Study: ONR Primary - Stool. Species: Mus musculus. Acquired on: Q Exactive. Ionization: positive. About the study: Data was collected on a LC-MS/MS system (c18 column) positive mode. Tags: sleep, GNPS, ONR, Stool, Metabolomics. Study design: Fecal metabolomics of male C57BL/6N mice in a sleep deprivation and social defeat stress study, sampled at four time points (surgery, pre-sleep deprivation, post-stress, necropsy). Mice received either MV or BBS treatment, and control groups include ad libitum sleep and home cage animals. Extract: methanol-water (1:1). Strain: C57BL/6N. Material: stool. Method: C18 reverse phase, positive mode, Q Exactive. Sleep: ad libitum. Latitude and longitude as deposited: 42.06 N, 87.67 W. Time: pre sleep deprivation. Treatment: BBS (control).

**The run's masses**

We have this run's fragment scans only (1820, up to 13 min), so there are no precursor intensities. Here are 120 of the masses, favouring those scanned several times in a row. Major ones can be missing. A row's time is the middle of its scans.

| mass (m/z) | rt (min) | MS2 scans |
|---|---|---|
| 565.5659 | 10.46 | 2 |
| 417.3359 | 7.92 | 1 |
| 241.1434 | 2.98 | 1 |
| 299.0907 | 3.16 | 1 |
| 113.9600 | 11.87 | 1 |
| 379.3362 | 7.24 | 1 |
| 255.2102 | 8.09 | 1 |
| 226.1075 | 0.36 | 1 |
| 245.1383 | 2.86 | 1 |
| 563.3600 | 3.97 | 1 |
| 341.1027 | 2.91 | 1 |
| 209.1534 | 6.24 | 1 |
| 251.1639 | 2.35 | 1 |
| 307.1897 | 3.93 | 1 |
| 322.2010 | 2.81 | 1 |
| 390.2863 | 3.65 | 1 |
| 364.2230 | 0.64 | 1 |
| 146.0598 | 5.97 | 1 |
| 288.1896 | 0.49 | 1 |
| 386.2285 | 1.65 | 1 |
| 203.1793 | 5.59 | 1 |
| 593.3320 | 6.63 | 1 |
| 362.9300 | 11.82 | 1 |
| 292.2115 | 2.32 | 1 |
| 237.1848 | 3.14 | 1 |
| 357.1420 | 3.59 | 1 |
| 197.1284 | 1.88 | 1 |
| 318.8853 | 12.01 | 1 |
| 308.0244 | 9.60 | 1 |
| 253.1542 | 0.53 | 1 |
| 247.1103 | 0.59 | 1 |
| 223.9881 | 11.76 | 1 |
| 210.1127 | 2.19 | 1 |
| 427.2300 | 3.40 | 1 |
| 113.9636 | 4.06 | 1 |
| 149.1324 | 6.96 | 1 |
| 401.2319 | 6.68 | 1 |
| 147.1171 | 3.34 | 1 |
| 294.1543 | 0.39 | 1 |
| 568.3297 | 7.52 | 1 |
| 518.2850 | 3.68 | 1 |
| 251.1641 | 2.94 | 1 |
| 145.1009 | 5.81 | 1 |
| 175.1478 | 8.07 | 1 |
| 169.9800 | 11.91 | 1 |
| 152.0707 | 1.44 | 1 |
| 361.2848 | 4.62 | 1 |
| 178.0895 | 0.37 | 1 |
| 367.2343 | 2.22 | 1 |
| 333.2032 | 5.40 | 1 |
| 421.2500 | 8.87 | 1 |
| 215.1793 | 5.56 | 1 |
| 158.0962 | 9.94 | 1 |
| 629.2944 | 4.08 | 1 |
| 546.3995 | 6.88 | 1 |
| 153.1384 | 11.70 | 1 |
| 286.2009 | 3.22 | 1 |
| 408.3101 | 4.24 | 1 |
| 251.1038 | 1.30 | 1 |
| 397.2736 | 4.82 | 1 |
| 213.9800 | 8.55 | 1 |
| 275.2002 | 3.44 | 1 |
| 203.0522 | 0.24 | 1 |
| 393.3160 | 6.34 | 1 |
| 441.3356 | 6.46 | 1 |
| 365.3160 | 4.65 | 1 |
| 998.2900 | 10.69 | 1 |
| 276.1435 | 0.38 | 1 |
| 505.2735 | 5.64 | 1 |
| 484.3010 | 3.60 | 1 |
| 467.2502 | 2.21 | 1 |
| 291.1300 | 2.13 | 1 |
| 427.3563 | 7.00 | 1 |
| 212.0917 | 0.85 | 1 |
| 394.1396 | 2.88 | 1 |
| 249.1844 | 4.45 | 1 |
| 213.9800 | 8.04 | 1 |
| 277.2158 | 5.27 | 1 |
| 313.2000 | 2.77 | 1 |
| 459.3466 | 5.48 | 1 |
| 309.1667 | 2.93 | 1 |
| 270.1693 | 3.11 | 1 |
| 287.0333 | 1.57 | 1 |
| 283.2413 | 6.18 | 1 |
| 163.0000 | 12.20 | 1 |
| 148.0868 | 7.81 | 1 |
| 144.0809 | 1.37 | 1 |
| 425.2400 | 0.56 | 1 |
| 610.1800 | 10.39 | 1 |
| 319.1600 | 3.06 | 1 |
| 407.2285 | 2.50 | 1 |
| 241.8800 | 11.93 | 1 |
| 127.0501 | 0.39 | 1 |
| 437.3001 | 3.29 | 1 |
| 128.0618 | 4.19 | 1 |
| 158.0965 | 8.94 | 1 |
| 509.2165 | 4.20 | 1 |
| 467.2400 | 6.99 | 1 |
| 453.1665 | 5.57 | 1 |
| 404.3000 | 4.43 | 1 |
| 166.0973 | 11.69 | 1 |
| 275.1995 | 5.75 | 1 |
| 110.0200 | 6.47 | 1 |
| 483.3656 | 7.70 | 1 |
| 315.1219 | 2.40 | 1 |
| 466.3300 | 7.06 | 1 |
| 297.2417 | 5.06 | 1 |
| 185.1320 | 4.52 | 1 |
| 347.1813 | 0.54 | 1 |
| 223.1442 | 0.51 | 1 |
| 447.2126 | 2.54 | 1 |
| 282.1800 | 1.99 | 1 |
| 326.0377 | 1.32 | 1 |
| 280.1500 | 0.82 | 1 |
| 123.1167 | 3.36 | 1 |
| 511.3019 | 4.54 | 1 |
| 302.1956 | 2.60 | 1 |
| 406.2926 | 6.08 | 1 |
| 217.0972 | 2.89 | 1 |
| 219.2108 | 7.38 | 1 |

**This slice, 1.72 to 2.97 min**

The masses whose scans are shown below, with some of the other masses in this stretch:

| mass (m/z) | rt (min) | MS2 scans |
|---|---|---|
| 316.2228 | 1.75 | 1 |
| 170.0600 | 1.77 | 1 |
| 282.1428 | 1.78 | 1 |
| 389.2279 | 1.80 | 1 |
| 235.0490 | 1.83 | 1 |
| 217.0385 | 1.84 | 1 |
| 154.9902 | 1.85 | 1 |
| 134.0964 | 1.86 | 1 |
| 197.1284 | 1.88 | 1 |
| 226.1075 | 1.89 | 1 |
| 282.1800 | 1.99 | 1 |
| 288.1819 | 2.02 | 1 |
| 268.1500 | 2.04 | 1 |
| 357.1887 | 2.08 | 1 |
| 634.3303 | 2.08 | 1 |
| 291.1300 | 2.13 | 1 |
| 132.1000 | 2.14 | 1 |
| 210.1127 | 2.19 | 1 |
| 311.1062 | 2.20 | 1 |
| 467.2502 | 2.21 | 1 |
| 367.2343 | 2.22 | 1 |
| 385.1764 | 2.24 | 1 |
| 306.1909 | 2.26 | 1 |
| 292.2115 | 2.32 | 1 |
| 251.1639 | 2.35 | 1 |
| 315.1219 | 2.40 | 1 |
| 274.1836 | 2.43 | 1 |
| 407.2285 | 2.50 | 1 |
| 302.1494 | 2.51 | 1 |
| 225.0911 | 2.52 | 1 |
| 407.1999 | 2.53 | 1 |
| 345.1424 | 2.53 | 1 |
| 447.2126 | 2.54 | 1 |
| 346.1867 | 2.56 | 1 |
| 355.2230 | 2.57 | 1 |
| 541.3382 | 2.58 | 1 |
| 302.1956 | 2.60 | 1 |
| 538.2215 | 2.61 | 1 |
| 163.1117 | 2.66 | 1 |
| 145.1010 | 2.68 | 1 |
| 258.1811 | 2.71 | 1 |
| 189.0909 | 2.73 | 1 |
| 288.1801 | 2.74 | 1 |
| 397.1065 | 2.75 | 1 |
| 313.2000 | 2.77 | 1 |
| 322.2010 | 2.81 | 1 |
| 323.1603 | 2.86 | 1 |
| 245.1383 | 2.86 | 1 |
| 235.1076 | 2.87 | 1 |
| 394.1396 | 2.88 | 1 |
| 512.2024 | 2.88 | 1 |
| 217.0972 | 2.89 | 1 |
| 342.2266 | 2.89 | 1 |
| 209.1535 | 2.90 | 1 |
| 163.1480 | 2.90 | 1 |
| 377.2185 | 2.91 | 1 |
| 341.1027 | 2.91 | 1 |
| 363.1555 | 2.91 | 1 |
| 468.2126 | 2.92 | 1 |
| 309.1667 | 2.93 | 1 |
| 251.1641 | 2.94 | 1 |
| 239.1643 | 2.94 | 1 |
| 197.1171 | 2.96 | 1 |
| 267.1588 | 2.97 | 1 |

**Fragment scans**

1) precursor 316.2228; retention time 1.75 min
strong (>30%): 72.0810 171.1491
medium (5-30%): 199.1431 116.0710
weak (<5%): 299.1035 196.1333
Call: Likely CC(C)C(N)C(=O)NC(C(=O)NC(C(=O)O)C(C)C)C(C)C or a close isomer (C15H29N3O4, [M+H]+). Confidence 0.70.
Peak assignments: 199.1431 C10H19N2O2+; 196.1333 C11H18NO2+; 171.1491 C9H19N2O+; 116.0710 C5H10NO2+; 72.0810 C4H10N+

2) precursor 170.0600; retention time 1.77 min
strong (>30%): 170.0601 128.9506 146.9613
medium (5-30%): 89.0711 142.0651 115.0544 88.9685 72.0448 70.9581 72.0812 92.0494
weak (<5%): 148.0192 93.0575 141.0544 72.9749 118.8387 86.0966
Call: Composition C11H8NO+; not identified further. Some main peaks are unassigned, so the spectrum may be mixed.

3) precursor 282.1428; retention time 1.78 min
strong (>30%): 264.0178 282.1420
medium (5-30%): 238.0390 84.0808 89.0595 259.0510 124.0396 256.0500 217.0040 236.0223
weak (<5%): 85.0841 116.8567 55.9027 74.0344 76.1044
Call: Small ions: 89.0595 C4H9O2+, 84.0808 C5H10N+.

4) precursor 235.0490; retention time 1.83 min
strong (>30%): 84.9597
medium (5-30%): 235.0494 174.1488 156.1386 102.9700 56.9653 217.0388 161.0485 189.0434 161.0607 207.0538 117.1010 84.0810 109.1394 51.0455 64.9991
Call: Likely inorganic or metal-containing ion. This scan alone may not settle the call. Confidence 0.78.

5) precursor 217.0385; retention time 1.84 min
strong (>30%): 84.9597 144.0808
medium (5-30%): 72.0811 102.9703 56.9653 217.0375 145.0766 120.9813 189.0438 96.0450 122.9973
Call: Small ions: 96.0450 C5H6NO+.

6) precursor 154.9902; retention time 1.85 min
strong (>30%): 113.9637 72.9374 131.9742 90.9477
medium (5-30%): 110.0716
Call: Likely inorganic or metal-containing ion. Confidence 0.80.

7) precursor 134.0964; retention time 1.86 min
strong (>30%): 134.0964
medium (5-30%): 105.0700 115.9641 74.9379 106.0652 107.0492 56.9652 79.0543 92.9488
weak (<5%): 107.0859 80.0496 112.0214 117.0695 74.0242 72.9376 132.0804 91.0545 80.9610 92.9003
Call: Composition C9H12N+; not identified further. May be an in-source fragment.

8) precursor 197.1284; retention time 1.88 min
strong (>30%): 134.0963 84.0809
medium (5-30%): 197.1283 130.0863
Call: Likely alpha-Amino-1H-pyrrole-1-hexanoic acid, NC(CCCCn1cccc1)C(=O)O (C10H16N2O2, [M+H]+). Confidence 0.72. Likely class: Carboxylic acids and derivatives.
Peak assignments: 197.1283 C10H17N2O2+ (precursor); 134.0963 C9H12N+ (loss of CH5NO2); 130.0863 C6H12NO2+ (loss of C4H5N); 84.0809 C5H10N+
Chance of each structure for C10H16N2O2 [M+H]+: alpha-Amino-1H-pyrrole-1-hexanoic acid, NC(CCCCn1cccc1)C(=O)O, p=0.72; something else, p=0.28

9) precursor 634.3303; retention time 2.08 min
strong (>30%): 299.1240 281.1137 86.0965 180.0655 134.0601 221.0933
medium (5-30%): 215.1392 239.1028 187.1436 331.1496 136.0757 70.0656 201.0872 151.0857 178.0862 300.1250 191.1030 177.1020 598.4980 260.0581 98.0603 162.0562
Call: Ion formula probably C27H48N5O12+. Confidence 0.50.
Peak assignments: 331.1496 C14H23N2O7+; 299.1240 C13H19N2O6+; 281.1137 C13H17N2O5+; 239.1028 C11H15N2O4+; 215.1392 C10H19N2O3+; 201.0872 C8H13N2O4+; 191.1030 C7H15N2O4+; 187.1436 C9H19N2O2+; 180.0655 C9H10NO3+; 178.0862 C10H12NO2+; 177.1020 C10H13N2O+; 151.0857 C8H11N2O+; 136.0757 C8H10NO+; 134.0601 C8H8NO+; 98.0603 C5H8NO+; 86.0965 C5H12N+; 70.0656 C4H8N+

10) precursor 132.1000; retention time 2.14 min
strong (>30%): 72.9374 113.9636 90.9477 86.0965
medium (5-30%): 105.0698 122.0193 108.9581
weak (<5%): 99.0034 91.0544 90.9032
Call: Ion C6H14NO2+, likely [M+H]+ of C6H13NO2; structure open. Some main peaks are unassigned, so the spectrum may be mixed.

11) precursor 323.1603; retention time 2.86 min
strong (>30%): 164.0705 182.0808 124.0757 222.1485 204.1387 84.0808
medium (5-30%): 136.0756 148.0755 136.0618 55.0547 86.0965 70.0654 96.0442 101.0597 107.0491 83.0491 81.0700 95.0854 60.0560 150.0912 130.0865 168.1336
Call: Ion formula probably C16H23N2O5+. This ion alone may not settle the call. Confidence 0.55.
Peak assignments: 222.1485 C13H20NO2+; 204.1387 C13H18NO+; 182.0808 C9H12NO3+; 164.0705 C9H10NO2+; 150.0912 C9H12NO+; 148.0755 C9H10NO+; 136.0756 C8H10NO+; 130.0865 C6H12NO2+; 124.0757 C7H10NO+; 107.0491 C7H7O+; 101.0597 C5H9O2+; 96.0442 C5H6NO+; 95.0854 C7H11+; 86.0965 C5H12N+; 84.0808 C5H10N+; 83.0491 C5H7O+; 81.0700 C6H9+; 70.0654 C4H8N+; 55.0547 C4H7+

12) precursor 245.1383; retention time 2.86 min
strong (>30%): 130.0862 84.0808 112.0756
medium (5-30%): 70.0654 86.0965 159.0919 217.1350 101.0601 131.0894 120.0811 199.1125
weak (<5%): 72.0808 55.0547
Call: Small ions: 159.0919 C10H11N2+, 120.0811 C8H10N+, 112.0756 C6H10NO+, 101.0601 C5H9O2+, 86.0965 C5H12N+, 84.0808 C5H10N+, 70.0654 C4H8N+.

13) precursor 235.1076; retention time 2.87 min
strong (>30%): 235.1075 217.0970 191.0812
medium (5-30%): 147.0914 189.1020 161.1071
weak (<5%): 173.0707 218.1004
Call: Tentatively 4-(2-hydroxyethyl)-6,7-dimethyl-1H-quinoxaline-2,3-dione, Cc1cc2[nH]c(=O)c(=O)n(CCO)c2cc1C (C12H14N2O3, [M+H]+). Confidence 0.56.
Peak assignments: 235.1075 C12H15N2O3+ (precursor); 217.0970 C12H13N2O2+ (loss of H2O); 191.0812 C10H11N2O2+ (loss of C2H4O); 189.1020 C11H13N2O+ (loss of CH2O2); 173.0707 C10H9N2O+ (loss of C2H6O2); 161.1071 C10H13N2+ (loss of C2H2O3); 147.0914 C9H11N2+ (loss of C3H4O3)
Chance of each structure for C12H14N2O3 [M+H]+: 4-(2-hydroxyethyl)-6,7-dimethyl-1H-quinoxaline-2,3-dione, Cc1cc2[nH]c(=O)c(=O)n(CCO)c2cc1C, p=0.56; something else, p=0.44

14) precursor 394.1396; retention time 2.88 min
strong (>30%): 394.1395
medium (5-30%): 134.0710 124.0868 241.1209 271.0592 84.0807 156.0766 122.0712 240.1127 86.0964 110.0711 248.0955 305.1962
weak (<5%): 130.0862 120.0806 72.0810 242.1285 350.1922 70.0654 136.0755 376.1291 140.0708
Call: Candidate ion formulas, none certain: C21H20N3O5+ 0.83; C19H22F2N3O2S+ 0.09. Top candidate: [M+H]+ of C21H19N3O5. Assuming C21H20N3O5+: peaks explained: 376.1291 C21H18N3O4+, 271.0592 C15H11O5+, 242.1285 C14H16N3O+, 240.1127 C14H14N3O+, 156.0766 C6H10N3O2+, 140.0708 C7H10NO2+, 134.0710 C7H8N3+, 130.0862 C6H12NO2+, 124.0868 C6H10N3+, 122.0712 C6H8N3+, 120.0806 C8H10N+, 110.0711 C5H8N3+, 86.0964 C5H12N+, 84.0807 C5H10N+, 72.0810 C4H10N+, 70.0654 C4H8N+.

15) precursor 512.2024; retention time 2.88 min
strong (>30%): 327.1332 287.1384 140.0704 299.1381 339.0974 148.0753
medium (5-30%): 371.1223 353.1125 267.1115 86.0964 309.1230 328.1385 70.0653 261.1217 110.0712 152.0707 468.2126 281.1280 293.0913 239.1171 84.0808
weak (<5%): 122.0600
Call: Ion formula probably C26H30N3O8+. Confidence 0.75.
Peak assignments: 468.2126 C25H30N3O6+ (loss of CO2); 371.1223 C19H19N2O6+; 353.1125 C19H17N2O5+; 339.0974 C18H15N2O5+; 327.1332 C18H19N2O4+; 309.1230 C18H17N2O3+; 299.1381 C17H19N2O3+; 293.0913 C17H13N2O3+; 287.1384 C16H19N2O3+; 281.1280 C17H17N2O2+; 267.1115 C16H15N2O2+; 239.1171 C15H15N2O+; 152.0707 C8H10NO2+; 148.0753 C9H10NO+; 140.0704 C7H10NO2+; 122.0600 C7H8NO+; 110.0712 C5H8N3+; 86.0964 C5H12N+; 84.0808 C5H10N+; 70.0653 C4H8N+

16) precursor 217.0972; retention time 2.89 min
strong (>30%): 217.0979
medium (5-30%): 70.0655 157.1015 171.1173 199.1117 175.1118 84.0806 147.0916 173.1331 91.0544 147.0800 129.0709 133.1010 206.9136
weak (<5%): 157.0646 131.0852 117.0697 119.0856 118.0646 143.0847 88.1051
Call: Ion formula probably C12H13N2O2+. This ion alone may not settle the call.

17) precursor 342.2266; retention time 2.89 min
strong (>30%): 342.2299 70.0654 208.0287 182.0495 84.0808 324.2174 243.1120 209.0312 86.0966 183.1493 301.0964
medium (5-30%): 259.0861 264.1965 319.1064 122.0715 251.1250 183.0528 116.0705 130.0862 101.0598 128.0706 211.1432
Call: Precursor loses H2O to 324.2174. Small ions: 130.0862 C6H12NO2+, 128.0706 C6H10NO2+, 116.0705 C5H10NO2+, 101.0598 C5H9O2+, 86.0966 C5H12N+, 84.0808 C5H10N+, 70.0654 C4H8N+.

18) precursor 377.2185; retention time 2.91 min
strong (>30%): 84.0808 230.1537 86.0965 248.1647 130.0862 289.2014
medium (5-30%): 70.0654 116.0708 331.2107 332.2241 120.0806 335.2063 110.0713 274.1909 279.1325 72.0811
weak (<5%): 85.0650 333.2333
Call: Ion formula probably C19H29N4O4+. Confidence 0.61.
Peak assignments: 335.2063 C17H27N4O3+ (loss of C2H2O); 289.2014 C16H25N4O+ (loss of C3H4O3); 274.1909 C16H24N3O+; 248.1647 C15H22NO2+; 230.1537 C15H20NO+; 130.0862 C6H12NO2+; 120.0806 C8H10N+; 116.0708 C5H10NO2+; 110.0713 C5H8N3+; 86.0965 C5H12N+; 85.0650 C5H9O+; 84.0808 C5H10N+; 72.0811 C4H10N+; 70.0654 C4H8N+

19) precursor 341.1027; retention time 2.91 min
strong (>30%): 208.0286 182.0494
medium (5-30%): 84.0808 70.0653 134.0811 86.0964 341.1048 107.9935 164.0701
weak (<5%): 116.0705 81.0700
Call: Small ions: 134.0811 C5H12NO3+, 86.0964 C5H12N+, 84.0808 C5H10N+, 70.0653 C4H8N+.

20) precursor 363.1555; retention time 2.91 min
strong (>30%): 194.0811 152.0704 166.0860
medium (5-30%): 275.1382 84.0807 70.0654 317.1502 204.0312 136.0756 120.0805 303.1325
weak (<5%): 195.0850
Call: Ion formula probably C18H23N2O6+. Confidence 0.50.
Peak assignments: 317.1502 C17H21N2O4+ (loss of CH2O2); 303.1325 C16H19N2O4+ (loss of C2H4O2); 275.1382 C15H19N2O3+ (loss of C3H4O3); 194.0811 C10H12NO3+; 166.0860 C9H12NO2+; 152.0704 C8H10NO2+; 136.0756 C8H10NO+; 120.0805 C8H10N+; 84.0807 C5H10N+; 70.0654 C4H8N+

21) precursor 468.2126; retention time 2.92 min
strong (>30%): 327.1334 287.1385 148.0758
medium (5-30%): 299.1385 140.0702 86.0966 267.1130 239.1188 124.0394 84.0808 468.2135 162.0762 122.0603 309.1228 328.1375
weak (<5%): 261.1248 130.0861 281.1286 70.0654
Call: Candidate ion formulas, none certain: C25H30N3O6+ 0.72. Top candidate: [M+H]+ of C25H29N3O6. Assuming C25H30N3O6+: assigned ions: 327.1334 C18H19N2O4+, 309.1228 C18H17N2O3+, 299.1385 C17H19N2O3+, 287.1385 C16H19N2O3+, 281.1286 C17H17N2O2+, 267.1130 C16H15N2O2+, 239.1188 C15H15N2O+, 162.0762 C6H12NO4+, 148.0758 C9H10NO+, 140.0702 C7H10NO2+, 130.0861 C6H12NO2+, 124.0394 C6H6NO2+, 122.0603 C7H8NO+, 86.0966 C5H12N+, 84.0808 C5H10N+, 70.0654 C4H8N+.

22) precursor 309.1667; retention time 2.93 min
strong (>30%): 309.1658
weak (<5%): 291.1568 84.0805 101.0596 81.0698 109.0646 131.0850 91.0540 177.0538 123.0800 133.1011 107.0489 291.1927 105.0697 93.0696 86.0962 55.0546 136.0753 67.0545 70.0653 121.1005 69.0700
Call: Precursor loses H2O to 291.1568. Small ions: 133.1011 C10H13+, 131.0850 C10H11+, 121.1005 C9H13+, 109.0646 C7H9O+, 107.0489 C7H7O+, 105.0697 C8H9+, 101.0596 C5H9O2+, 93.0696 C7H9+, 91.0540 C7H7+, 86.0962 C5H12N+, 84.0805 C5H10N+, 81.0698 C6H9+, 70.0653 C4H8N+, 69.0700 C5H9+, 67.0545 C5H7+, 55.0546 C4H7+.

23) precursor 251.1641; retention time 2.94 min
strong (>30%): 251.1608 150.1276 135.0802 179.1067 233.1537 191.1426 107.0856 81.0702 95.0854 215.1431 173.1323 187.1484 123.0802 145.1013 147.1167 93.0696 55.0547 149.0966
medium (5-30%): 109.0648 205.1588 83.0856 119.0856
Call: Precursor loses H2O to 233.1537, 2 H2O to 215.1431, C2H4O2 to 191.1426, CH2O2 + H2O to 187.1484. Small ions: 173.1323 C13H17+, 149.0966 C10H13O+, 147.1167 C11H15+, 145.1013 C11H13+, 135.0802 C9H11O+, 123.0802 C8H11O+, 119.0856 C9H11+, 109.0648 C7H9O+, 107.0856 C8H11+, 95.0854 C7H11+, 93.0696 C7H9+, 83.0856 C6H11+, 81.0702 C6H9+, 55.0547 C4H7+.

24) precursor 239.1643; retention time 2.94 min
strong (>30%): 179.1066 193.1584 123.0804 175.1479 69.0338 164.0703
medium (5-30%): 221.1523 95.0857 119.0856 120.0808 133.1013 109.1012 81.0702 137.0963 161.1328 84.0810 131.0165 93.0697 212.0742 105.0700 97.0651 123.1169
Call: Precursor loses CH2O2 to 193.1584, CH2O2 + H2O to 175.1479. Small ions: 161.1328 C12H17+, 137.0963 C9H13O+, 133.1013 C10H13+, 123.1169 C9H15+, 123.0804 C8H11O+, 119.0856 C9H11+, 109.1012 C8H13+, 105.0700 C8H9+, 97.0651 C6H9O+, 95.0857 C7H11+, 93.0697 C7H9+, 81.0702 C6H9+, 69.0338 C4H5O+.

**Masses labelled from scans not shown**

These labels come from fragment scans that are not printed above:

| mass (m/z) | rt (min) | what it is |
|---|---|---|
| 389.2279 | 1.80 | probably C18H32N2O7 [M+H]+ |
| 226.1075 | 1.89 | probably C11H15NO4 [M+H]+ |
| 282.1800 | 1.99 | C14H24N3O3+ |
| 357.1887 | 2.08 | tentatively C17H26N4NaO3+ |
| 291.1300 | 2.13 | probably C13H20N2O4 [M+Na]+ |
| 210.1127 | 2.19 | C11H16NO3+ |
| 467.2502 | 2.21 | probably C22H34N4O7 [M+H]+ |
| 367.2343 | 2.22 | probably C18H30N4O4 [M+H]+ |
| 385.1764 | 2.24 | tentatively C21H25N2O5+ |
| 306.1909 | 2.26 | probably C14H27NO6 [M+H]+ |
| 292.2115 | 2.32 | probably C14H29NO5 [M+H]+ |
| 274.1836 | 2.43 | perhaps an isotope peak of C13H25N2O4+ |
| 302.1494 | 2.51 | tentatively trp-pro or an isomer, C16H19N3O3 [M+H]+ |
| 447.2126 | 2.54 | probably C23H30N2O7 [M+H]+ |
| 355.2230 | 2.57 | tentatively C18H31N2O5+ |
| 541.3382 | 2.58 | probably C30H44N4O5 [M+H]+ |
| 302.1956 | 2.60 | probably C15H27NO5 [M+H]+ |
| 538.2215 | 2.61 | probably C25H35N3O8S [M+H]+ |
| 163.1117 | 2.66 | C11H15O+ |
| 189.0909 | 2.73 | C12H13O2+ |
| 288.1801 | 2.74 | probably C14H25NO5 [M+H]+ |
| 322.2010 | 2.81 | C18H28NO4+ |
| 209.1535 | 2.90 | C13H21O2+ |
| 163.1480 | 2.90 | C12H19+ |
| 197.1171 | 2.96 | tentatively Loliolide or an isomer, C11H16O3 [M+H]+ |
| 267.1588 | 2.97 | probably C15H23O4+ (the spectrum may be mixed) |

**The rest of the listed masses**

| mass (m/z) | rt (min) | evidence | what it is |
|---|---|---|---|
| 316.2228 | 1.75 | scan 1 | likely CC(C)C(N)C(=O)NC(C(=O)NC(C(=O)O)C(C)C)C(C)C or an isomer, C15H29N3O4 [M+H]+ |
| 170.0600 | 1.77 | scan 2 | probably C11H8NO+ (the spectrum may be mixed) |
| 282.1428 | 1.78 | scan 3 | unknown |
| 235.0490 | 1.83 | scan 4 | probably an inorganic or metal-containing ion |
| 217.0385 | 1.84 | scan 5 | unknown |
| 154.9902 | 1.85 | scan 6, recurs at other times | probably an inorganic or metal-containing ion (perhaps background, or a peak's tail) |
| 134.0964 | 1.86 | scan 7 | probably C9H12N+ |
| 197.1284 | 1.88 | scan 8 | likely alpha-Amino-1H-pyrrole-1-hexanoic acid, C10H16N2O2 [M+H]+ |
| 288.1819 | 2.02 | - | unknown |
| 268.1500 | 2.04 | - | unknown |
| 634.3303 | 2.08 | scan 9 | tentatively C27H48N5O12+ |
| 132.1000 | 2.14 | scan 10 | probably C6H13NO2 [M+H]+ (the spectrum may be mixed) |
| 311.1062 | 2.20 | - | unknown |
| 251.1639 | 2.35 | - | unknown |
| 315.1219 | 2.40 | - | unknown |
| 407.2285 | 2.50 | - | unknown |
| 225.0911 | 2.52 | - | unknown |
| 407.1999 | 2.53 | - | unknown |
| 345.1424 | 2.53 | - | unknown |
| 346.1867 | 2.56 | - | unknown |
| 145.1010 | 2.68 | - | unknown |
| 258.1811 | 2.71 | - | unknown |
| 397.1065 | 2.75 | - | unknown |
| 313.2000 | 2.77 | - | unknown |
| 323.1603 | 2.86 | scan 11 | tentatively C16H23N2O5+ |
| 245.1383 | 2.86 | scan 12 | unknown |
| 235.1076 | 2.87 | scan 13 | tentatively 4-(2-hydroxyethyl)-6,7-dimethyl-1H-quinoxaline-2,3-dione, C12H14N2O3 [M+H]+ |
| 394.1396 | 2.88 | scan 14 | unknown |
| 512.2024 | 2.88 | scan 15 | tentatively C26H30N3O8+ |
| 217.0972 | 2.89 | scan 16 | tentatively C12H13N2O2+ |
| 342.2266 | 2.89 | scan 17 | unknown |
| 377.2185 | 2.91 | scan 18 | tentatively C19H29N4O4+ |
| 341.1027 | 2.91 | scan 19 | unknown |
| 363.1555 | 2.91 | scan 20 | tentatively C18H23N2O6+ |
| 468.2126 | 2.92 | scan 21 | unknown |
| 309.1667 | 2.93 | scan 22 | unknown |
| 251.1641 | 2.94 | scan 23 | unknown |
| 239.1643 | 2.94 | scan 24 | unknown |